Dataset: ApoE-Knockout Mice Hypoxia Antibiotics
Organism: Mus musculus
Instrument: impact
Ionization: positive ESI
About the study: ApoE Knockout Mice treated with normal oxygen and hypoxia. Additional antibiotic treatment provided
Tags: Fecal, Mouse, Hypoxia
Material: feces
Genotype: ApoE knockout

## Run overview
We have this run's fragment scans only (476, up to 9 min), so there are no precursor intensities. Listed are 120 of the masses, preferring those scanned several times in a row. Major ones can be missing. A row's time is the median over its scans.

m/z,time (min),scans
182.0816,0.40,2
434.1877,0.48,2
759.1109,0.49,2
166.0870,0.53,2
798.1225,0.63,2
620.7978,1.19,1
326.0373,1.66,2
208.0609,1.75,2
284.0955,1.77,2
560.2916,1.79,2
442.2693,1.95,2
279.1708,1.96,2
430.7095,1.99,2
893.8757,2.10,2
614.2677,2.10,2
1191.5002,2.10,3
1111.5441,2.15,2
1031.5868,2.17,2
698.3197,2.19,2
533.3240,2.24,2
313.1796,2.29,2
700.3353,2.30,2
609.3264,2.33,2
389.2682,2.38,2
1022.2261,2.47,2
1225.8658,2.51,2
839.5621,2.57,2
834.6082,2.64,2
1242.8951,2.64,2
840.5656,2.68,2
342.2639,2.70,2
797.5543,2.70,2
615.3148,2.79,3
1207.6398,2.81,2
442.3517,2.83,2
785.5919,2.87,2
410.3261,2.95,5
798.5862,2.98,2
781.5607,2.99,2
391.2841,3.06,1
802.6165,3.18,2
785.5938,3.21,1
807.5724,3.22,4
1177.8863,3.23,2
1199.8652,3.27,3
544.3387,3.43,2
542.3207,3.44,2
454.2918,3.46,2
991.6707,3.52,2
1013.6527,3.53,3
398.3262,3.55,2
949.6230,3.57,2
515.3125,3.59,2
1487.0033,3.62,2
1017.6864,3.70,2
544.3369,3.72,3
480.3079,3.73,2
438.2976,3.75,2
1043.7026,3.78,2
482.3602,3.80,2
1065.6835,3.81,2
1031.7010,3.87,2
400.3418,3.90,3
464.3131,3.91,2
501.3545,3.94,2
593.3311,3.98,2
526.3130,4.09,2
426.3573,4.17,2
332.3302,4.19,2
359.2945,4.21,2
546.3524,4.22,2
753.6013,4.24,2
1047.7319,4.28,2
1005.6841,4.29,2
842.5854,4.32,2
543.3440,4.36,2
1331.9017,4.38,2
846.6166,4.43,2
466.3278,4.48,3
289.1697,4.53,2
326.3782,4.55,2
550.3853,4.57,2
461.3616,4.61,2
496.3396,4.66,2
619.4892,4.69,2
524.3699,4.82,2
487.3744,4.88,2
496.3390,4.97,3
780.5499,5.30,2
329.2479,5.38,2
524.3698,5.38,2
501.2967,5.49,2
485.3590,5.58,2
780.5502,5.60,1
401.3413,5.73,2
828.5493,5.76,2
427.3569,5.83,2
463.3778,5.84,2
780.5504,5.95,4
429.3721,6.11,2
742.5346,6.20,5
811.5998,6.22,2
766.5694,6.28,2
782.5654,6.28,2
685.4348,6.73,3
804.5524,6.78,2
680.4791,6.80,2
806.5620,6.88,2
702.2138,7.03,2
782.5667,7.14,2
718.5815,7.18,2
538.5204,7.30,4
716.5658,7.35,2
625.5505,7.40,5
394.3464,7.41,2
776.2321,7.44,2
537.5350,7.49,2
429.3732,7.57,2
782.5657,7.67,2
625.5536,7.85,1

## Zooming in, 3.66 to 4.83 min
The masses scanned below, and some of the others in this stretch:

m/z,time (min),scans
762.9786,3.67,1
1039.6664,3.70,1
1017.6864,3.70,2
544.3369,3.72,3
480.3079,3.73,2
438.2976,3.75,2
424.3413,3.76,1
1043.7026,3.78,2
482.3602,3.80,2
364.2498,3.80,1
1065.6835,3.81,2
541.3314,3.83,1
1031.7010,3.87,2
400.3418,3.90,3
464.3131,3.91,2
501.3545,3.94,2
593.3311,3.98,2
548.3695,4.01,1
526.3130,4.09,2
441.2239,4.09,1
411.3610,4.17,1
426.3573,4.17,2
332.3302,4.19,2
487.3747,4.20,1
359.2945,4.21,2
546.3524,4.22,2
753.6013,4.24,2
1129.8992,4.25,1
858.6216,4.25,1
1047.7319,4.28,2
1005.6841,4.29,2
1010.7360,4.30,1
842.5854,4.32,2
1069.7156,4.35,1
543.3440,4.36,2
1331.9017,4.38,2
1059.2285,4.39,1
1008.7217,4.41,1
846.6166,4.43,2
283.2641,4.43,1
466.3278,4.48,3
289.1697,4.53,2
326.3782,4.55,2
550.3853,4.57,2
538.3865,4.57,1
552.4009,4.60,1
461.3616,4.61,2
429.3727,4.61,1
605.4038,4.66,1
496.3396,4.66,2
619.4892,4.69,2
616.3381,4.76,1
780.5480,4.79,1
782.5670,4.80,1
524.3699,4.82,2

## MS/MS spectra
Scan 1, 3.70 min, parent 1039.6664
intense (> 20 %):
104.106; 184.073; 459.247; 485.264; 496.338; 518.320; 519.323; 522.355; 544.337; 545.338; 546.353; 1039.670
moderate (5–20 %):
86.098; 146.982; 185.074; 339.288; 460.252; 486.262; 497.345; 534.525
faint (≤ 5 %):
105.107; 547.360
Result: A weak lead: LPC 18:2, C26H50NO7P, [2M+H]+. Another ion of the same compound would help confirm this. (p = 0.54).
Fragment ions:
- m/z 104.106 C5H14NO+
- m/z 184.073 C5H15NO4P+
- m/z 339.288 C21H39O3+
- m/z 496.338 C24H51NO7P+
- m/z 1039.670 precursor

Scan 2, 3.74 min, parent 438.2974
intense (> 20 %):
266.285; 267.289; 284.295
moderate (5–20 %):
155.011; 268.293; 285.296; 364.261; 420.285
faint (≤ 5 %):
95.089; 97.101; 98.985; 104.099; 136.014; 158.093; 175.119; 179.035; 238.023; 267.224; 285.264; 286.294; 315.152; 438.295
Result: A weak lead: LPE O-16:1, C21H44NO6P, [M+H]+. This scan alone may not settle the call. (p = 0.61).
Fragment ions:
- m/z 155.011 C3H8O5P+
- m/z 266.285 C18H36N+
- m/z 284.295 C18H38NO+
- m/z 364.261 C18H39NO4P+ (C3H6O2 lost)
- m/z 420.285 C21H43NO5P+ (H2O lost)
- m/z 438.295 precursor

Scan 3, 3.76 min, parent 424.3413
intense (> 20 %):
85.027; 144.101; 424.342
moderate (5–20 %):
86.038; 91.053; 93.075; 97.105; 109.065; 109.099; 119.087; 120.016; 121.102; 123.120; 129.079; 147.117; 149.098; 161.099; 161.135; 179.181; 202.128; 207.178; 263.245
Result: Composition C25H46NO4+; not identified further.

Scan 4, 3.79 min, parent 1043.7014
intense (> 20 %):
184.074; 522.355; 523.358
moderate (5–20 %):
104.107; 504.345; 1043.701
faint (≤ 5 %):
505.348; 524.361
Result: Composition C52H105N2O14P2+; not identified further. Some main peaks are unassigned, so the spectrum may be mixed.

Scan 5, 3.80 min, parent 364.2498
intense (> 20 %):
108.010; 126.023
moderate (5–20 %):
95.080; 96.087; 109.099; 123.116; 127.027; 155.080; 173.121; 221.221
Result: Likely Tau-C16:0, CCCCCCCCCCCCCCCC(=O)NCCS(=O)(=O)O or a close isomer (C18H37NO4S, [M+H]+). (p = 0.74). Likely class: Fatty Acyls. This scan alone may not settle the call.
Fragment ions:
- m/z 123.116 C9H15+
- m/z 126.023 C2H8NO3S+
Candidates for C18H37NO4S [M+H]+, with the chance of each:
- Tau-C16:0, CCCCCCCCCCCCCCCC(=O)NCCS(=O)(=O)O 0.40
- something else 0.60

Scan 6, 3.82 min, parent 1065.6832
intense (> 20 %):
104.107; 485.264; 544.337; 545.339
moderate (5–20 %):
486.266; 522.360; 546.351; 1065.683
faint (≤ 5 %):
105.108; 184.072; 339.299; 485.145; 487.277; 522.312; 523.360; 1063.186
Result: Composition C52H104N2NaO14P2+; not identified further. Some main peaks are unassigned, so the spectrum may be mixed.

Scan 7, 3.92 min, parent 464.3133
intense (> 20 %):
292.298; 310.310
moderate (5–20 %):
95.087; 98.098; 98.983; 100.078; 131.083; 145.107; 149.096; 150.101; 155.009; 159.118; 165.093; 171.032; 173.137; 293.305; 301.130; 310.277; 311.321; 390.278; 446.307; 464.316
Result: A weak lead: LPE O-18:2, C23H46NO6P, [M+H]+. (p = 0.61).
Fragment ions:
- m/z 149.096 C10H13O+
- m/z 292.298 C20H38N+
- m/z 310.310 C20H40NO+
- m/z 390.278 C20H41NO4P+ (C3H6O2 lost)
- m/z 464.316 precursor

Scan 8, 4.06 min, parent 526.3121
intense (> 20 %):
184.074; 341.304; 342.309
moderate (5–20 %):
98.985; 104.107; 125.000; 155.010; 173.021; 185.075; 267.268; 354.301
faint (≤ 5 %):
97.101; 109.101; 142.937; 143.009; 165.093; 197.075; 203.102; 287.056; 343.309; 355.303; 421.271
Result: A weak lead: LPS 18:0, C24H48NO9P, [M+H]+. (p = 0.56).
Fragment ions:
- m/z 97.101 C7H13+
- m/z 98.985 H4O4P+
- m/z 104.107 C5H14NO+
- m/z 109.101 C8H13+
- m/z 125.000 C2H6O4P+
- m/z 155.010 C3H8O5P+
- m/z 173.021 C3H10O6P+
- m/z 184.074 C5H15NO4P+
- m/z 267.268 C18H35O+
- m/z 341.304 C21H41O3+
- m/z 354.301 C21H40NO3+

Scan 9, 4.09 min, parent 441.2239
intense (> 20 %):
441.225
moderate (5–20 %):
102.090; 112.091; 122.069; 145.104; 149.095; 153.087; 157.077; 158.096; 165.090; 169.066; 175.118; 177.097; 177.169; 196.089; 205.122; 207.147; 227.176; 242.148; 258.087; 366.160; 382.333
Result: Best ion formula, uncertain: C24H34NaO6+. This scan alone may not settle the call.

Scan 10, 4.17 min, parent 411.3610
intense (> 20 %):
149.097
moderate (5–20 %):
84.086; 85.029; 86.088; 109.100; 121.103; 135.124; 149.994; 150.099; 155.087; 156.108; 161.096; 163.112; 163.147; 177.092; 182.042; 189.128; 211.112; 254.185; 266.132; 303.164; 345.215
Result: Best ion formula, uncertain: C29H47O+. This scan alone may not settle the call. (p = 0.74).
Fragment ions:
- m/z 149.097 C10H13O+
- m/z 161.096 C11H13O+
- m/z 163.112 C11H15O+
- m/z 163.147 C12H19+
- m/z 189.128 C13H17O+
Candidates for C29H46O [M+H]+, with the chance of each:
- 4alpha-methyl-5alpha-ergosta-8,14,24(28)-trien-3beta-ol, C=C(CCC(C)C1CC=C2C3=C(CCC21C)C1(C)CCC(O)C(C)C1CC3)C(C)C 0.10
- C=C1C(=C)C2(C)C(CCC3C4CCC(C(C)CCCC(C)C)C4(C)CCC32)CC1=O 0.03
- something else 0.87

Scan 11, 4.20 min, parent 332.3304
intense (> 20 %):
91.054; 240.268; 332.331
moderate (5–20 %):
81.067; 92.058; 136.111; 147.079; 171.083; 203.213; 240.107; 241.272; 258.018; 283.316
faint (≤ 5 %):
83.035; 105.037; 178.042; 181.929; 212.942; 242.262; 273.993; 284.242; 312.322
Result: Composition C23H42N+; not identified further. (p = 0.97). Likely class: Benzene and substituted derivatives. This scan alone may not settle the call.
Fragment ions:
- m/z 91.054 C7H7+
- m/z 136.111 C9H14N+
- m/z 240.268 C16H34N+ (C7H8 lost)
- m/z 332.331 precursor

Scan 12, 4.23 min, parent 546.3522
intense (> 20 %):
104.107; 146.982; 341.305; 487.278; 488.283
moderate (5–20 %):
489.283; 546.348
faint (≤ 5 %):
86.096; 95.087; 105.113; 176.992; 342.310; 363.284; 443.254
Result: LPC 18:0, C26H54NO7P, [M+Na]+ (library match). Class: lysophosphatidylcholine.
Fragment ions:
- m/z 104.107 C5H14NO+
- m/z 146.982 C2H5NaO4P+
- m/z 176.992 C3H7NaO5P+
- m/z 341.305 C21H41O3+
- m/z 443.254 C21H41NaO6P+
- m/z 487.278 C23H45NaO7P+ (C3H9N lost)
- m/z 546.348 precursor

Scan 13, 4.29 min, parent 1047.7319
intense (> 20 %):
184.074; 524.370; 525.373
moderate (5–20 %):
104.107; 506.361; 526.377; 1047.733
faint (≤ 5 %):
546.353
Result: Appears at about the same time as scan 12, and together they fit one molecule, C26H54NO7P, as [M+Na]+ there and [2M+H]+ here. So this ion is probably C52H109N2O14P2+.

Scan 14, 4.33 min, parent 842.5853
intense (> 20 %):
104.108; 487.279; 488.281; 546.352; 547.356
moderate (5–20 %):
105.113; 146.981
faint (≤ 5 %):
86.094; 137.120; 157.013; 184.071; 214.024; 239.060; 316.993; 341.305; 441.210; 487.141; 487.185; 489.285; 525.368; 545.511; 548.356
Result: Best ion formula, uncertain: C46H85NO10P+. This scan alone may not settle the call.

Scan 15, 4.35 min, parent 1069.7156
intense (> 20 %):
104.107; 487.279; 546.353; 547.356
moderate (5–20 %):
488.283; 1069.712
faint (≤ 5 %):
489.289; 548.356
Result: Composition C52H108N2NaO14P2+; not identified further. Some main peaks are unassigned, so the spectrum may be mixed.

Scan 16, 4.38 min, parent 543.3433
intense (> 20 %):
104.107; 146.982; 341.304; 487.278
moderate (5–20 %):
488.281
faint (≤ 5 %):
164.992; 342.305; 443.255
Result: Best ion formula, uncertain: C27H53NaO7P+. Another ion of the same compound would help confirm this. (p = 0.76).
Fragment ions:
- m/z 146.982 C2H5NaO4P+
- m/z 341.304 C21H41O3+
- m/z 443.255 C21H41NaO6P+
- m/z 487.278 C23H45NaO7P+ (C4H8 lost)

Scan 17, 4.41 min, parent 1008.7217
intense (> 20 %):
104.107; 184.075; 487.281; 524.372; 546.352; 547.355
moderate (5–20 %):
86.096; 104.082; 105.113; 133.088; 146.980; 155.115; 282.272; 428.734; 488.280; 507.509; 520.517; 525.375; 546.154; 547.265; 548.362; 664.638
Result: Low-mass fragments fit 105.113 C3H13N4+, 104.107 C5H14NO+, 104.082 C3H10N3O+, 86.096 C5H12N+. Commonly read as 104.107 (choline), though other structures fit. No formula scored well. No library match.

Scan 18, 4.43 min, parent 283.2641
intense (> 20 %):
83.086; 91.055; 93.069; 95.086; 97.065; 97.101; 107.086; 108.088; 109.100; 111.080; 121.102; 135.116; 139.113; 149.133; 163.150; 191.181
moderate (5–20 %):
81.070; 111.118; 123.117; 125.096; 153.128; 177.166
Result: Ion C18H35O2+, likely [M+H]+ of C18H34O2; structure open. (p = 0.86). Likely class: Fatty Acyls.
Fragment ions:
- m/z 81.070 C6H9+
- m/z 83.086 C6H11+
- m/z 91.055 C7H7+
- m/z 93.069 C7H9+
- m/z 95.086 C7H11+
- m/z 97.065 C6H9O+
- m/z 97.101 C7H13+
- m/z 107.086 C8H11+
- m/z 109.100 C8H13+
- m/z 111.080 C7H11O+
- m/z 111.118 C8H15+
- m/z 121.102 C9H13+
- m/z 123.117 C9H15+
- m/z 125.096 C8H13O+
- m/z 135.116 C10H15+
- m/z 149.133 C11H17+

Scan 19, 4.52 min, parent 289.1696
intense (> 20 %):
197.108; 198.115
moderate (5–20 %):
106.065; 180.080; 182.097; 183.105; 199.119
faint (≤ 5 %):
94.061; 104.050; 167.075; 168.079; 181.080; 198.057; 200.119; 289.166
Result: Tentatively DTPD, Cc1ccccc1Nc1ccc(Nc2ccccc2C)cc1 (C20H20N2, [M+H]+). (p = 0.67). Likely class: Benzene and substituted derivatives.
Fragment ions:
- m/z 106.065 C7H8N+
- m/z 180.080 C13H10N+
- m/z 182.097 C13H12N+
- m/z 197.108 C13H13N2+ (C7H8 lost)
- m/z 198.115 C13H14N2+•
Candidates for C20H20N2 [M+H]+, with the chance of each:
- DTPD, Cc1ccccc1Nc1ccc(Nc2ccccc2C)cc1 0.67
- 1-N,4-N-bis(4-methylphenyl)benzene-1,4-diamine, Cc1ccc(Nc2ccc(Nc3ccc(C)cc3)cc2)cc1 0.08
- 1-N,4-N-bis(3-methylphenyl)benzene-1,4-diamine, Cc1cccc(Nc2ccc(Nc3cccc(C)c3)cc2)c1 0.03
- something else 0.22

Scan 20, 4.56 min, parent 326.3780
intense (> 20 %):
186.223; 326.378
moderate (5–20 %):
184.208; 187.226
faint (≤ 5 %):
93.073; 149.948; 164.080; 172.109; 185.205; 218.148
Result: Likely Didecyl-dimethylammonium, CCCCCCCCCC[N+](C)(C)CCCCCCCCCC or a close isomer (C22H48N, [M]+). (p = 0.84). Likely class: Organonitrogen compounds. This scan alone may not settle the call.
Fragment ions:
- m/z 186.223 C12H28N+
- m/z 326.378 precursor

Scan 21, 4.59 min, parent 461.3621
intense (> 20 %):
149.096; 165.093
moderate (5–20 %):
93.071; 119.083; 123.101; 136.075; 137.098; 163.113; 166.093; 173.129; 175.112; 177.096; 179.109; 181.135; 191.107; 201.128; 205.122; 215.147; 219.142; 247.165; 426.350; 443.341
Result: Ion C29H49O4+, likely [M+H]+ of C29H48O4; structure open.

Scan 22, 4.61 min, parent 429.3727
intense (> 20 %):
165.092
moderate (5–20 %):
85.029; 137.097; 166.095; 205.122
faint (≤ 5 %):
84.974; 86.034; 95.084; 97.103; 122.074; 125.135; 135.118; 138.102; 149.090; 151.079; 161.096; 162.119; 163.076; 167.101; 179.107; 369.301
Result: Composition C29H49O2+; not identified further. This scan alone may not settle the call.

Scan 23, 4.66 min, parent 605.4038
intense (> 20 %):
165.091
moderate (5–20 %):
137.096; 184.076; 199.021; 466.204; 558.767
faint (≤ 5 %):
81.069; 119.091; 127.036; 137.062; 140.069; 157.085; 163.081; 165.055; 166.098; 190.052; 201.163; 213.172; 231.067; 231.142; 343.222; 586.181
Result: Best ion formula, uncertain: C35H57O8+. (p = 0.86). Likely class: Prenol lipids.
Fragment ions:
- m/z 81.069 C6H9+
- m/z 137.096 C9H13O+
- m/z 157.085 C8H13O3+
- m/z 165.055 C9H9O3+
- m/z 165.091 C10H13O2+
- m/z 201.163 C15H21+

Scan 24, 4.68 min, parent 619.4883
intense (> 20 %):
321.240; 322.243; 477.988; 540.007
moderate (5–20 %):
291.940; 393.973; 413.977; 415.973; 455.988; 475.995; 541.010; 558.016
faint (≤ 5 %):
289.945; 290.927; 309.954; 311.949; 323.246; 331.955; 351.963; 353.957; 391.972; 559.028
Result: Composition C36H68NaO6+; not identified further. Some main peaks are unassigned, so the spectrum may be mixed.

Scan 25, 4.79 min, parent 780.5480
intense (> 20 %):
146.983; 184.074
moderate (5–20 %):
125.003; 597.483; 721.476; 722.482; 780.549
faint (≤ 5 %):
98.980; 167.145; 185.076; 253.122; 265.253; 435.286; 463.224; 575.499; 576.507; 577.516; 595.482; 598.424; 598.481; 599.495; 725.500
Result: Best ion formula, uncertain: C42H80NNaO8P+. (p = 0.62). Likely class: Glycerophospholipids.
Fragment ions:
- m/z 721.476 C39H71NaO8P+ (C3H9N lost)
- m/z 722.482 C39H72NaO8P+•
- m/z 780.549 precursor

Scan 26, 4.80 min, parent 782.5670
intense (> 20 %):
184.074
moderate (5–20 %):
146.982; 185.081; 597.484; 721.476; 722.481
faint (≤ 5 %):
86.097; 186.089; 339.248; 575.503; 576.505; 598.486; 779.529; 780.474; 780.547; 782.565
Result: Best ion formula, uncertain: C44H81NO8P+. (p = 0.70). Likely class: Glycerophospholipids.
Fragment ions:
- m/z 86.097 C5H12N+
- m/z 184.074 C5H15NO4P+
- m/z 185.081 C9H13O4+
- m/z 597.484 C32H70O7P+
- m/z 782.565 precursor

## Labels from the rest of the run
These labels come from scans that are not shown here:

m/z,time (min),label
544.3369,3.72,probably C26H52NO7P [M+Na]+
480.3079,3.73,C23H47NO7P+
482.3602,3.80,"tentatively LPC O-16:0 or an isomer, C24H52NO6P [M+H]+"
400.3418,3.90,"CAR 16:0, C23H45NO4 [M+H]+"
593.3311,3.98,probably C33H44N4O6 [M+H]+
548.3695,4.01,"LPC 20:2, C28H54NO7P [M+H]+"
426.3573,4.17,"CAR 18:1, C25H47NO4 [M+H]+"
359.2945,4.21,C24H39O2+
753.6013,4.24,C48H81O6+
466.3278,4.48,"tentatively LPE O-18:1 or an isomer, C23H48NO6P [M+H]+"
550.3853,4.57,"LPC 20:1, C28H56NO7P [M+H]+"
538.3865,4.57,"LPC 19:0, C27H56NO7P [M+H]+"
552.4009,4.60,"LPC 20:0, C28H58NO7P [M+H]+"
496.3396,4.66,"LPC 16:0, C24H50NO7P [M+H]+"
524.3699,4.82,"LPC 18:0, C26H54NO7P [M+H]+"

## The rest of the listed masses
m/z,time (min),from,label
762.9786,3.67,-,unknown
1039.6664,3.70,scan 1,"tentatively LPC 18:2, C26H50NO7P [2M+H]+"
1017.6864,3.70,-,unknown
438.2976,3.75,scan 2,"tentatively LPE O-16:1, C21H44NO6P [M+H]+"
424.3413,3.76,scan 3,probably C25H46NO4+
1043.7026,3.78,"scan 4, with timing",probably [2M+H]+ of the molecule that gives 544.3369 (C26H52NO7P)
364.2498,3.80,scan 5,"likely Tau-C16:0 or an isomer, C18H37NO4S [M+H]+"
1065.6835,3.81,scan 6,probably C52H104N2NaO14P2+ (the spectrum may be mixed)
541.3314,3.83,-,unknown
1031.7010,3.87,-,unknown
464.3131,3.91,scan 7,"tentatively LPE O-18:2, C23H46NO6P [M+H]+"
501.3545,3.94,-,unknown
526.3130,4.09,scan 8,"tentatively LPS 18:0, C24H48NO9P [M+H]+"
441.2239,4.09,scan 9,tentatively C24H34NaO6+
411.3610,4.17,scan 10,tentatively C29H47O+
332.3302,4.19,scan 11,probably C23H42N+
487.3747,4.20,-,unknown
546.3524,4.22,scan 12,"putatively LPC 18:0, C26H54NO7P [M+Na]+"
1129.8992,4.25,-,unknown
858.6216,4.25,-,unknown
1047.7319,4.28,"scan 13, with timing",probably [2M+H]+ of the molecule that gives 546.3524 (putatively LPC 18:0)
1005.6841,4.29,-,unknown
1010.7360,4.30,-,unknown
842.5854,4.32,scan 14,tentatively C46H85NO10P+
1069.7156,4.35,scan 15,probably C52H108N2NaO14P2+ (the spectrum may be mixed)
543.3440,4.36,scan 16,tentatively C27H53NaO7P+
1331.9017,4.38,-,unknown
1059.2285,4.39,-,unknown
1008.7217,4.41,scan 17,unknown
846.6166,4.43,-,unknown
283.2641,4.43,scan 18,probably C18H34O2 [M+H]+
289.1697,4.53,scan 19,"tentatively DTPD, C20H20N2 [M+H]+, usually a lab contaminant"
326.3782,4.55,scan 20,"likely Didecyl-dimethylammonium or an isomer, C22H48N [M]+, usually a lab contaminant"
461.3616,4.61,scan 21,probably C29H48O4 [M+H]+
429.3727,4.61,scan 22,probably C29H49O2+
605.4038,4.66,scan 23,tentatively C35H57O8+
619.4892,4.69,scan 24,probably C36H68NaO6+ (the spectrum may be mixed)
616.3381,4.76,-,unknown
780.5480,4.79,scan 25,tentatively C42H80NNaO8P+
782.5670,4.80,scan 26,tentatively C44H81NO8P+

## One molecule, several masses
- At 3.72 min, 2 masses probably come from one molecule, C26H52NO7P: 544.3369 [M+Na]+ and 1043.7026 [2M+H]+.
- At 4.22 min, 2 masses probably come from one molecule, putatively LPC 18:0 (C26H54NO7P): 546.3524 [M+Na]+ and 1047.7319 [2M+H]+.